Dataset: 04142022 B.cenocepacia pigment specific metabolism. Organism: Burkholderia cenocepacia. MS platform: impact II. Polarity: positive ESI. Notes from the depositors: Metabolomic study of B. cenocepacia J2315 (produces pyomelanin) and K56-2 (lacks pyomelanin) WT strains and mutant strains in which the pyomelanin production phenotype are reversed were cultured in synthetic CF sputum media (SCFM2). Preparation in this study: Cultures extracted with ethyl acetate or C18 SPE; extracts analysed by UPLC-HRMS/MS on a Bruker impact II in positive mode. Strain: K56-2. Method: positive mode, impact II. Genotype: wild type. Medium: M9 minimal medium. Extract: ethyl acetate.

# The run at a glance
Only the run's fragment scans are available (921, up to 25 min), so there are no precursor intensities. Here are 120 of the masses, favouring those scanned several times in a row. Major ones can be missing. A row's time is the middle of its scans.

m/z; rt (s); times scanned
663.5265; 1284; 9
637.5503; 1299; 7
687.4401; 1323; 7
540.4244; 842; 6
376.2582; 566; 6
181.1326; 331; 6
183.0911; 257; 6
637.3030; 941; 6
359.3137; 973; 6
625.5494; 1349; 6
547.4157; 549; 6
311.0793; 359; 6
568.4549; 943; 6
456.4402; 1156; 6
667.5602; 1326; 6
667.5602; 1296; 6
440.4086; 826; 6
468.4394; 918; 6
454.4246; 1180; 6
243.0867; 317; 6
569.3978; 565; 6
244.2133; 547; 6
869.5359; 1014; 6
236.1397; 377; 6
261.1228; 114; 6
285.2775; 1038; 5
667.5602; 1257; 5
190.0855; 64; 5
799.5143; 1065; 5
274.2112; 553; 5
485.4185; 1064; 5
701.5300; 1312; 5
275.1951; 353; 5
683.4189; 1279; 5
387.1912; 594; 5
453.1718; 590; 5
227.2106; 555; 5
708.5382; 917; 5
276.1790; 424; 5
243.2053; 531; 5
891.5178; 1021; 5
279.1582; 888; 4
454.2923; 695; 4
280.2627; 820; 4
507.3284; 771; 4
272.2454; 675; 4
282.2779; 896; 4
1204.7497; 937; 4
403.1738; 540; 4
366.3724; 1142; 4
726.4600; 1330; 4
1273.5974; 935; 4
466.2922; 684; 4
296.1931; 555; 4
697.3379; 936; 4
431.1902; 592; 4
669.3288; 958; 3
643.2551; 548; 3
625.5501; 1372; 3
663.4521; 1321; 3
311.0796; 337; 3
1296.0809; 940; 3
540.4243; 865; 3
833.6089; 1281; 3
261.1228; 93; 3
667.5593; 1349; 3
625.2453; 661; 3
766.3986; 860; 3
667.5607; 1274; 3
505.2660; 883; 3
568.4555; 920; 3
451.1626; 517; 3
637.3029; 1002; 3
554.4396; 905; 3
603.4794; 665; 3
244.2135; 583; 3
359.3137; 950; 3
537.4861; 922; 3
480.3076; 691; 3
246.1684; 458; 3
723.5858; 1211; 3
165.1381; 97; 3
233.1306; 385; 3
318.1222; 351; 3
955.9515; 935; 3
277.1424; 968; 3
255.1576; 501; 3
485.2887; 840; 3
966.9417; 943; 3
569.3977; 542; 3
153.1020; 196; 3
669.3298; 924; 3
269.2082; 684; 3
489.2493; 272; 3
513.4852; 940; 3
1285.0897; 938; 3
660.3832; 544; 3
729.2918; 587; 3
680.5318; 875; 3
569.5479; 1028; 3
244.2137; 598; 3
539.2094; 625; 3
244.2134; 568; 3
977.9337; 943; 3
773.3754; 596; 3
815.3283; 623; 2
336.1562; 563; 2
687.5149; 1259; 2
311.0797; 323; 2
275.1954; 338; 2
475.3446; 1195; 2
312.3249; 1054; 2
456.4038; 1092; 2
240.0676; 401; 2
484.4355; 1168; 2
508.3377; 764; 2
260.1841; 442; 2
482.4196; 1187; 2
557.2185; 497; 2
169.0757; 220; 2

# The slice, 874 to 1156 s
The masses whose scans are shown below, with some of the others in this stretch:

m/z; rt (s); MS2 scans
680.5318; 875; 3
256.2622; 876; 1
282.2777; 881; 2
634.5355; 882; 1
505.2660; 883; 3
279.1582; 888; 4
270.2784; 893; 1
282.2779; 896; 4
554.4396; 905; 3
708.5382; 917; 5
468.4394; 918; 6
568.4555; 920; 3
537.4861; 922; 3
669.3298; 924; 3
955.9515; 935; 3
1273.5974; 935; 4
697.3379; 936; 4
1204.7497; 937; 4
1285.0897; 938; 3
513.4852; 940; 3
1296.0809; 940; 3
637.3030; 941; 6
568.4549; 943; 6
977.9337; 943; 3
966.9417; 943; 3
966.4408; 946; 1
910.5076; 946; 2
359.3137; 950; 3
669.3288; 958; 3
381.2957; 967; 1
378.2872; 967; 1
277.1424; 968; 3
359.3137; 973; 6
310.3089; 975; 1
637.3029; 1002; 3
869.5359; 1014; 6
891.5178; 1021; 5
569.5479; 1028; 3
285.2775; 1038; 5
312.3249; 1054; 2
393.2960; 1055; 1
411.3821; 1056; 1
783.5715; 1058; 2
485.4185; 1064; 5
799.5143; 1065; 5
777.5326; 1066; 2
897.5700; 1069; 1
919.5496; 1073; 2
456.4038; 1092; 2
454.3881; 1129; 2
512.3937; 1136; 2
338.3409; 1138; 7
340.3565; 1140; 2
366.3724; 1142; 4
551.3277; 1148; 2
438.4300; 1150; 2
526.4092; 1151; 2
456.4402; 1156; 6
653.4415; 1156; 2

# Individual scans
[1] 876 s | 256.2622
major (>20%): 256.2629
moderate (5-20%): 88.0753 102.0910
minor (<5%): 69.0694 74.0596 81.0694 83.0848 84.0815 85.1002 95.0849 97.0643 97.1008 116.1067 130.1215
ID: Formula C16H33NO, ion [M+H]+. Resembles Palmitamide (CCCCCCCCCCCCCCCC(N)=O) but not peak for peak; possibly an isomer. In shorthand, FA 16:0 amide. Branching and double-bond position are not determined by this spectrum. Compound class: Lipids and lipid-like molecules / Fatty Acyls.
Annotated peaks:
m/z 256.2629 precursor
m/z 130.1215 C7H16NO+
m/z 116.1067 C6H14NO+
m/z 102.0910 C5H12NO+
m/z 97.1008 C7H13+
m/z 95.0849 C7H11+
m/z 88.0753 C4H10NO+
m/z 85.1002 C6H13+
m/z 83.0848 C6H11+
m/z 81.0694 C6H9+
m/z 74.0596 C3H8NO+
m/z 69.0694 C5H9+

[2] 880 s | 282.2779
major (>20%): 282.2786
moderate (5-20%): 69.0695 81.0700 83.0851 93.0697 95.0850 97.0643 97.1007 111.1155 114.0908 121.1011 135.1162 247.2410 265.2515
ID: C18H35NO, seen as [M+H]+: FA 18:1 amide. Compound class: fatty acid amide.
Annotated peaks:
m/z 282.2786 precursor
m/z 265.2515 C18H33O+
m/z 247.2410 C18H31+
m/z 135.1162 C10H15+
m/z 121.1011 C9H13+
m/z 114.0908 C6H12NO+
m/z 111.1155 C8H15+
m/z 97.1007 C7H13+
m/z 97.0643 C6H9O+
m/z 95.0850 C7H11+
m/z 93.0697 C7H9+
m/z 83.0851 C6H11+
m/z 81.0700 C6H9+
m/z 69.0695 C5H9+

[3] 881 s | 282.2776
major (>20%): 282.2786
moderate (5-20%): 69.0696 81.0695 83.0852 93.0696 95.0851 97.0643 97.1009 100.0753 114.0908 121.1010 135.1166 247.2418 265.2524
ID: FA 18:1 amide, C18H35NO, [M+H]+ (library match). Belongs to fatty acid amide.
Annotated peaks:
m/z 282.2786 precursor
m/z 265.2524 C18H33O+
m/z 247.2418 C18H31+
m/z 135.1166 C10H15+
m/z 121.1010 C9H13+
m/z 114.0908 C6H12NO+
m/z 100.0753 C5H10NO+
m/z 97.1009 C7H13+
m/z 97.0643 C6H9O+
m/z 95.0851 C7H11+
m/z 93.0696 C7H9+
m/z 83.0852 C6H11+
m/z 81.0695 C6H9+

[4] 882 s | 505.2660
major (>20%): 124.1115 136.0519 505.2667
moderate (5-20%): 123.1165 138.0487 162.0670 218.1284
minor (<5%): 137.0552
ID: Small ions: 124.1115 C8H14N+, 123.1165 C9H15+. No confident formula. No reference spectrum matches.

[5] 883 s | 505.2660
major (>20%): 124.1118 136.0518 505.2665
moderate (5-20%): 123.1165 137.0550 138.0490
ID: Small ions: 124.1118 C8H14N+, 123.1165 C9H15+. No confident formula. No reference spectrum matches.

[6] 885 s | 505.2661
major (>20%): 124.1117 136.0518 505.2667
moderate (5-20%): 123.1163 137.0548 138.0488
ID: Small ions: 124.1117 C8H14N+, 123.1163 C9H15+. No confident formula. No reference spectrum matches.

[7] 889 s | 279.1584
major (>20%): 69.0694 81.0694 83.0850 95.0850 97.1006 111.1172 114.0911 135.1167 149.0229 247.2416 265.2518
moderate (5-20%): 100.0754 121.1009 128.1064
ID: C16H23O4+; most likely C16H22O4 as [M+H]+. No structure assigned.
Annotated peaks:
m/z 149.0229 C8H5O3+
m/z 135.1167 C10H15+
m/z 121.1009 C9H13+
m/z 111.1172 C8H15+
m/z 97.1006 C7H13+
m/z 95.0850 C7H11+
m/z 83.0850 C6H11+
m/z 81.0694 C6H9+
m/z 69.0694 C5H9+
Possible structures for C16H22O4 [M+H]+ (probability):
Dibutyl phthalate, CCCCOC(=O)c1ccccc1C(=O)OCCCC 0.08
Diisobutyl phthalate, CC(C)COC(=O)c1ccccc1C(=O)OCC(C)C 0.06
something else 0.86

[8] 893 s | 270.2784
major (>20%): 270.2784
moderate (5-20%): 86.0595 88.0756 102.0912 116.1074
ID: C17H36NO+; most likely C17H35NO as [M+H]+. No structure assigned.
Annotated peaks:
m/z 270.2784 precursor
m/z 116.1074 C6H14NO+
m/z 102.0912 C5H12NO+
m/z 88.0756 C4H10NO+
m/z 86.0595 C4H8NO+
Possible structures for C17H35NO [M+H]+ (probability):
Capsi-amide, CC(=O)NCCCCCCCCCCCCC(C)C 0.17
N-Methyl hexadecanamide, CCCCCCCCCCCCCCCC(=O)NC 0.12
N-dodecylpentanamide, CCCCCCCCCCCCNC(=O)CCCC 0.10
N-tridecylbutanamide, CCCCCCCCCCCCCNC(=O)CCC 0.04
something else 0.57

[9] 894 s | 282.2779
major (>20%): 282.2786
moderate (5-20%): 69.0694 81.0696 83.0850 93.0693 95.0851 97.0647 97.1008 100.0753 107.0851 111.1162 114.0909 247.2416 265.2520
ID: FA 18:1 amide, C18H35NO, [M+H]+ (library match). Class: fatty acid amide.
Annotated peaks:
m/z 282.2786 precursor
m/z 265.2520 C18H33O+
m/z 247.2416 C18H31+
m/z 114.0909 C6H12NO+
m/z 111.1162 C8H15+
m/z 107.0851 C8H11+
m/z 100.0753 C5H10NO+
m/z 97.1008 C7H13+
m/z 95.0851 C7H11+
m/z 93.0693 C7H9+
m/z 83.0850 C6H11+
m/z 81.0696 C6H9+
m/z 69.0694 C5H9+

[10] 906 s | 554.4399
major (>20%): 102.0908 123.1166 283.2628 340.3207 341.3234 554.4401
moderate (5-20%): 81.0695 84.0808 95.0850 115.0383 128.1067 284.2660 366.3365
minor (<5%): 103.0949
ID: The ion is C32H60NO6+. Class: Fatty Acyls.
Annotated peaks:
m/z 554.4401 precursor
m/z 366.3365 C23H44NO2+
m/z 340.3207 C21H42NO2+
m/z 283.2628 C18H35O2+
m/z 128.1067 C7H14NO+
m/z 123.1166 C9H15+
m/z 115.0383 C5H7O3+
m/z 102.0908 C5H12NO+
m/z 95.0850 C7H11+
m/z 84.0808 C5H10N+
m/z 81.0695 C6H9+

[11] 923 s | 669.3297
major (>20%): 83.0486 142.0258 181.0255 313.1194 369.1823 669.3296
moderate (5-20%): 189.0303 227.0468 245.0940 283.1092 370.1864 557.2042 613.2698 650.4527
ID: Ion formula probably C34H55O9P2+.
Annotated peaks:
m/z 669.3296 precursor
m/z 613.2698 C30H47O9P2+
m/z 557.2042 C26H39O9P2+
m/z 369.1823 C19H30O5P+
m/z 313.1194 C15H22O5P+
m/z 283.1092 C14H20O4P+
m/z 227.0468 C10H12O4P+
m/z 189.0303 C7H10O4P+
m/z 181.0255 C5H10O5P+
m/z 142.0258 C6H6O4+•
m/z 83.0486 C5H7O+

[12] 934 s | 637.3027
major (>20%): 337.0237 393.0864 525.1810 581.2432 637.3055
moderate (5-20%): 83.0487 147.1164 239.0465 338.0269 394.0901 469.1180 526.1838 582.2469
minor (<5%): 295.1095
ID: Ion formula probably C33H51O8P2+.
Annotated peaks:
m/z 637.3055 precursor
m/z 581.2432 C29H43O8P2+
m/z 525.1810 C25H35O8P2+
m/z 469.1180 C21H27O8P2+
m/z 393.0864 C15H23O8P2+
m/z 239.0465 C11H12O4P+
m/z 147.1164 C11H15+
m/z 83.0487 C5H7O+
Possible structures for C33H50O8P2 [M+H]+ (probability):
CC(C)(C)c1ccc(OP2(=O)OCC3(CO2)COP(=O)(Oc2ccc(C(C)(C)C)cc2C(C)(C)C)OC3)c(C(C)(C)C)c1 0.47
something else 0.53

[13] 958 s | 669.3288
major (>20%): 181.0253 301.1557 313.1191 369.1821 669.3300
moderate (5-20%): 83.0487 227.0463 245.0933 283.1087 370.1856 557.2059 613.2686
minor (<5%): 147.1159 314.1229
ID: Ion formula probably C34H55O9P2+.
Annotated peaks:
m/z 669.3300 precursor
m/z 613.2686 C30H47O9P2+
m/z 557.2059 C26H39O9P2+
m/z 369.1821 C19H30O5P+
m/z 313.1191 C15H22O5P+
m/z 301.1557 C15H26O4P+
m/z 283.1087 C14H20O4P+
m/z 245.0933 C11H18O4P+
m/z 227.0463 C10H12O4P+
m/z 181.0253 C5H10O5P+
m/z 147.1159 C11H15+
m/z 83.0487 C5H7O+

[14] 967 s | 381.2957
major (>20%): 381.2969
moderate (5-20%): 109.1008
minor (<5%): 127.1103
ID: Probably MG 18:0, C21H42O4, as [M+Na]+. This ion alone may not settle the call.
Annotated peaks:
m/z 381.2969 precursor
m/z 109.1008 C8H13+

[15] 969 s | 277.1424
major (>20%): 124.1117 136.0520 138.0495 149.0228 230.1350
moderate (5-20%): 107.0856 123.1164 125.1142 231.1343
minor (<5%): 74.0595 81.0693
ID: Small ions: 124.1117 C8H14N+, 123.1164 C9H15+, 107.0856 C8H11+. No confident formula. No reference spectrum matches.

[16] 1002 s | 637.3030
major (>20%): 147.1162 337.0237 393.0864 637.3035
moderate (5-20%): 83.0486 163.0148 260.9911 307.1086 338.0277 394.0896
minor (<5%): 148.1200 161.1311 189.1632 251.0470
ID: Small ions: 147.1162 C11H15+. No confident formula. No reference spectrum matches.

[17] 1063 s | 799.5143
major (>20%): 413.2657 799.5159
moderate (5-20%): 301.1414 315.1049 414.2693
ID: C41H76NaO13+; most likely C41H76O13 as [M+Na]+. No structure assigned. This ion alone may not settle the call.

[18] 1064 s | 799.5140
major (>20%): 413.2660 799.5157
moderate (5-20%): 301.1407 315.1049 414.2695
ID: C41H76NaO13+; most likely C41H76O13 as [M+Na]+. No structure assigned. This ion alone may not settle the call.

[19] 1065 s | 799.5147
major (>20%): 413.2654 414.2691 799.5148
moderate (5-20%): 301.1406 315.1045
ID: C41H76NaO13+; most likely C41H76O13 as [M+Na]+. No structure assigned. This ion alone may not settle the call.
Annotated peaks:
m/z 799.5148 precursor
m/z 315.1045 C12H20NaO8+

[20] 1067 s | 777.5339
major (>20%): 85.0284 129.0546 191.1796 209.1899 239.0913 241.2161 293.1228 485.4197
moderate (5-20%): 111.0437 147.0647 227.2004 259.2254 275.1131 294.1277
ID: Elutes with scan 17, and together they fit one molecule, C41H76O13, as [M+Na]+ there and [M+H]+ here. That would make the ion C41H77O13+.
Annotated peaks:
m/z 485.4197 C29H57O5+
m/z 293.1228 C12H21O8+
m/z 275.1131 C12H19O7+
m/z 259.2254 C15H31O3+
m/z 241.2161 C15H29O2+
m/z 239.0913 C12H15O5+
m/z 227.2004 C14H27O2+
m/z 209.1899 C14H25O+
m/z 191.1796 C14H23+
m/z 147.0647 C6H11O4+
m/z 129.0546 C6H9O3+
m/z 111.0437 C6H7O2+
m/z 85.0284 C4H5O2+

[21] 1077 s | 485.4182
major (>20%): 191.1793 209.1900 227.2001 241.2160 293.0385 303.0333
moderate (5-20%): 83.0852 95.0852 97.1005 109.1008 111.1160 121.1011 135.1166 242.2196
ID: C29H57O5+; most likely C29H56O5 as [M+H]+. No structure assigned.
Annotated peaks:
m/z 241.2160 C15H29O2+
m/z 227.2001 C14H27O2+
m/z 209.1900 C14H25O+
m/z 191.1793 C14H23+
m/z 135.1166 C10H15+
m/z 121.1011 C9H13+
m/z 111.1160 C8H15+
m/z 109.1008 C8H13+
m/z 97.1005 C7H13+
m/z 95.0852 C7H11+
m/z 83.0852 C6H11+
Possible structures for C29H56O5 [M+H]+ (probability):
CCCCCCCCCCCC(O)CC(=O)OC(CCCCCCCCCCC)CC(=O)OC (in silico) 0.11
something else 0.89

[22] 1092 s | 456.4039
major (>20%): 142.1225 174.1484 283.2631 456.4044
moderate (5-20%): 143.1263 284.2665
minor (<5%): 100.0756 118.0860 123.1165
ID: Ion formula probably C27H54NO4+.
Annotated peaks:
m/z 456.4044 precursor
m/z 283.2631 C18H35O2+
m/z 174.1484 C9H20NO2+
m/z 142.1225 C8H16NO+
m/z 123.1165 C9H15+
m/z 118.0860 C5H12NO2+
m/z 100.0756 C5H10NO+

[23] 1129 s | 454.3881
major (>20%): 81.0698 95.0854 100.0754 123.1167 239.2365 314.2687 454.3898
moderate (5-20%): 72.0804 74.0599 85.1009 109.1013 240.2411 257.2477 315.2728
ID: The ion is C27H52NO4+.
Annotated peaks:
m/z 454.3898 precursor
m/z 314.2687 C18H36NO3+
m/z 257.2477 C16H33O2+
m/z 239.2365 C16H31O+
m/z 123.1167 C9H15+
m/z 109.1013 C8H13+
m/z 100.0754 C5H10NO+
m/z 95.0854 C7H11+
m/z 85.1009 C6H13+
m/z 81.0698 C6H9+
m/z 74.0599 C3H8NO+
m/z 72.0804 C4H10N+

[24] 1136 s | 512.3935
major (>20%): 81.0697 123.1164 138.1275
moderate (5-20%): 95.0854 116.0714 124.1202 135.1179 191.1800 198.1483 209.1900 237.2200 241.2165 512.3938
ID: Ion formula probably C29H54NO6+.
Annotated peaks:
m/z 512.3938 precursor
m/z 241.2165 C15H29O2+
m/z 237.2200 C16H29O+
m/z 209.1900 C14H25O+
m/z 198.1483 C11H20NO2+
m/z 191.1800 C14H23+
m/z 138.1275 C9H16N+
m/z 123.1164 C9H15+
m/z 95.0854 C7H11+
m/z 81.0697 C6H9+

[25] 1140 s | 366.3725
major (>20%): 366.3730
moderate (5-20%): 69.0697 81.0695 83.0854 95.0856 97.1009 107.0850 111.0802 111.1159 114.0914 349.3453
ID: Tentatively the lipid FA 24:1 amide (C24H47NO, [M+H]+).
Annotated peaks:
m/z 366.3730 precursor
m/z 349.3453 C24H45O+
m/z 114.0914 C6H12NO+
m/z 111.1159 C8H15+
m/z 111.0802 C7H11O+
m/z 107.0850 C8H11+
m/z 97.1009 C7H13+
m/z 95.0856 C7H11+
m/z 83.0854 C6H11+
m/z 81.0695 C6H9+
m/z 69.0697 C5H9+

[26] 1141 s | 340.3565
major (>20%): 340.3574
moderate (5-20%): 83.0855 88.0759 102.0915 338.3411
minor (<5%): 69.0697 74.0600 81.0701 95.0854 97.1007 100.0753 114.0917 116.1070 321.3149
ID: The ion is C22H46NO+. Class: Fatty Acyls.
Annotated peaks:
m/z 340.3574 precursor
m/z 116.1070 C6H14NO+
m/z 114.0917 C6H12NO+
m/z 102.0915 C5H12NO+
m/z 100.0753 C5H10NO+
m/z 97.1007 C7H13+
m/z 95.0854 C7H11+
m/z 88.0759 C4H10NO+
m/z 83.0855 C6H11+
m/z 81.0701 C6H9+
m/z 74.0600 C3H8NO+
m/z 69.0697 C5H9+

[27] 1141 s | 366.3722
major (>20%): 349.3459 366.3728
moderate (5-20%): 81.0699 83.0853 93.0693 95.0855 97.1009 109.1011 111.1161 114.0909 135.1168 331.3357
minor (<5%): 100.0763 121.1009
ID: Tentatively the lipid FA 24:1 amide (C24H47NO, [M+H]+).
Annotated peaks:
m/z 366.3728 precursor
m/z 349.3459 C24H45O+
m/z 331.3357 C24H43+
m/z 135.1168 C10H15+
m/z 121.1009 C9H13+
m/z 114.0909 C6H12NO+
m/z 111.1161 C8H15+
m/z 109.1011 C8H13+
m/z 100.0763 C5H10NO+
m/z 97.1009 C7H13+
m/z 95.0855 C7H11+
m/z 93.0693 C7H9+
m/z 83.0853 C6H11+
m/z 81.0699 C6H9+

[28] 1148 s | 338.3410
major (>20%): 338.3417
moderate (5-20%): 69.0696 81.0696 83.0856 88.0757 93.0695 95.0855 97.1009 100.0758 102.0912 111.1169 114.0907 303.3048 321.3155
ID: [M+H]+ of FA 22:1 amide, C22H43NO.
Annotated peaks:
m/z 338.3417 precursor
m/z 321.3155 C22H41O+
m/z 303.3048 C22H39+
m/z 114.0907 C6H12NO+
m/z 111.1169 C8H15+
m/z 102.0912 C5H12NO+
m/z 100.0758 C5H10NO+
m/z 97.1009 C7H13+
m/z 95.0855 C7H11+
m/z 93.0695 C7H9+
m/z 88.0757 C4H10NO+
m/z 83.0856 C6H11+
m/z 81.0696 C6H9+
m/z 69.0696 C5H9+

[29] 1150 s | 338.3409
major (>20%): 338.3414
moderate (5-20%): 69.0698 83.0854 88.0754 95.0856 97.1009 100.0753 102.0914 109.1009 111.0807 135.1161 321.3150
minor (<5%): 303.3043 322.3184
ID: Tentatively the lipid FA 22:1 amide (C22H43NO, [M+H]+).
Annotated peaks:
m/z 338.3414 precursor
m/z 321.3150 C22H41O+
m/z 303.3043 C22H39+
m/z 135.1161 C10H15+
m/z 111.0807 C7H11O+
m/z 109.1009 C8H13+
m/z 102.0914 C5H12NO+
m/z 100.0753 C5H10NO+
m/z 97.1009 C7H13+
m/z 95.0856 C7H11+
m/z 88.0754 C4H10NO+
m/z 83.0854 C6H11+
m/z 69.0698 C5H9+

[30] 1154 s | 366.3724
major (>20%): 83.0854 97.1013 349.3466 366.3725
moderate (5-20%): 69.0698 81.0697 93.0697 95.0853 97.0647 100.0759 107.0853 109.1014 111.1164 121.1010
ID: C24H48NO+; most likely C24H47NO as [M+H]+. No structure assigned. Class: Fatty Acyls.
Annotated peaks:
m/z 366.3725 precursor
m/z 349.3466 C24H45O+
m/z 121.1010 C9H13+
m/z 111.1164 C8H15+
m/z 109.1014 C8H13+
m/z 107.0853 C8H11+
m/z 100.0759 C5H10NO+
m/z 97.1013 C7H13+
m/z 97.0647 C6H9O+
m/z 95.0853 C7H11+
m/z 93.0697 C7H9+
m/z 83.0854 C6H11+
m/z 81.0697 C6H9+
m/z 69.0698 C5H9+

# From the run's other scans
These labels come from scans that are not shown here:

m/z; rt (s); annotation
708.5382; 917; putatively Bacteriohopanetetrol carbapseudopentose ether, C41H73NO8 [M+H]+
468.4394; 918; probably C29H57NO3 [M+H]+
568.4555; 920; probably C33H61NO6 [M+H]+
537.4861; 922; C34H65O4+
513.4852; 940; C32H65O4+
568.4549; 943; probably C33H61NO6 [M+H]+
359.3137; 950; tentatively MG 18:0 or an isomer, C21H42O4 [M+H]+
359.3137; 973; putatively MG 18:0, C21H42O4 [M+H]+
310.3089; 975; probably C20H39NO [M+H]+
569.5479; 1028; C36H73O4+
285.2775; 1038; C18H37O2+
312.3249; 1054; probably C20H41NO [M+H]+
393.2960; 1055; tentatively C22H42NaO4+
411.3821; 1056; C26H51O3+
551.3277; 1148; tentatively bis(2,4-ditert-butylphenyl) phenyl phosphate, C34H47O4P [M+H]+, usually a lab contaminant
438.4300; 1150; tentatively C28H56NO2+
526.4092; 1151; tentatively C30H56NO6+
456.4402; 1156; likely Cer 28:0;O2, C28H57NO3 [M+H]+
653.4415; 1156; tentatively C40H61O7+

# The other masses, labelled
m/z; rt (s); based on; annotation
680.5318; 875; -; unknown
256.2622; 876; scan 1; tentatively Palmitamide or an isomer, C16H33NO [M+H]+, usually a lab contaminant
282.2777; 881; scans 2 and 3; putatively FA 18:1 amide, C18H35NO [M+H]+, usually a lab contaminant
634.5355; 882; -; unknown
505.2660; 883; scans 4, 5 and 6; unknown
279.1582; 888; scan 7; probably C16H22O4 [M+H]+
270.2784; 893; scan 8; probably C17H35NO [M+H]+
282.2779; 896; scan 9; putatively FA 18:1 amide, C18H35NO [M+H]+, usually a lab contaminant
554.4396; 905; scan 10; C32H60NO6+
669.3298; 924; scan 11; tentatively C34H55O9P2+
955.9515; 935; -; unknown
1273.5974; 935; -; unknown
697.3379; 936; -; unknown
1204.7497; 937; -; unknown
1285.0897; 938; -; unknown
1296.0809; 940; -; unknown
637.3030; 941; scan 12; tentatively C33H51O8P2+
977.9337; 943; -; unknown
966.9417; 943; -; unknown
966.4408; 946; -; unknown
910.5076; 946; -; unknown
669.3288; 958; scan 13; tentatively C34H55O9P2+
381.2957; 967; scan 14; likely MG 18:0, C21H42O4 [M+Na]+
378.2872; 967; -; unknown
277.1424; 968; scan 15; unknown
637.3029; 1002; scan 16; unknown
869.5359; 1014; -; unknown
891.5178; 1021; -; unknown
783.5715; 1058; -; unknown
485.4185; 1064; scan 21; probably C29H56O5 [M+H]+
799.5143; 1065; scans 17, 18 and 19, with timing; probably [M+Na]+ of the molecule that gives 777.5326 (C41H76O13)
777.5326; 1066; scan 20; probably C41H76O13 [M+H]+
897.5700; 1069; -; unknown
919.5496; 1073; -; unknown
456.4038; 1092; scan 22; tentatively C27H54NO4+
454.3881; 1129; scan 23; C27H52NO4+
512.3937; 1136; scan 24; tentatively C29H54NO6+
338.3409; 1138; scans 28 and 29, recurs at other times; FA 22:1 amide, C22H43NO [M+H]+, usually a lab contaminant (perhaps background, or a peak's tail)
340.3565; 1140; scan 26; C22H46NO+
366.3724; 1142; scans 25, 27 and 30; tentatively FA 24:1 amide, C24H47NO [M+H]+, usually a lab contaminant

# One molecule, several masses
- At 1066 s, 2 masses probably come from one molecule, C41H76O13: 777.5326 [M+H]+ and 799.5143 [M+Na]+.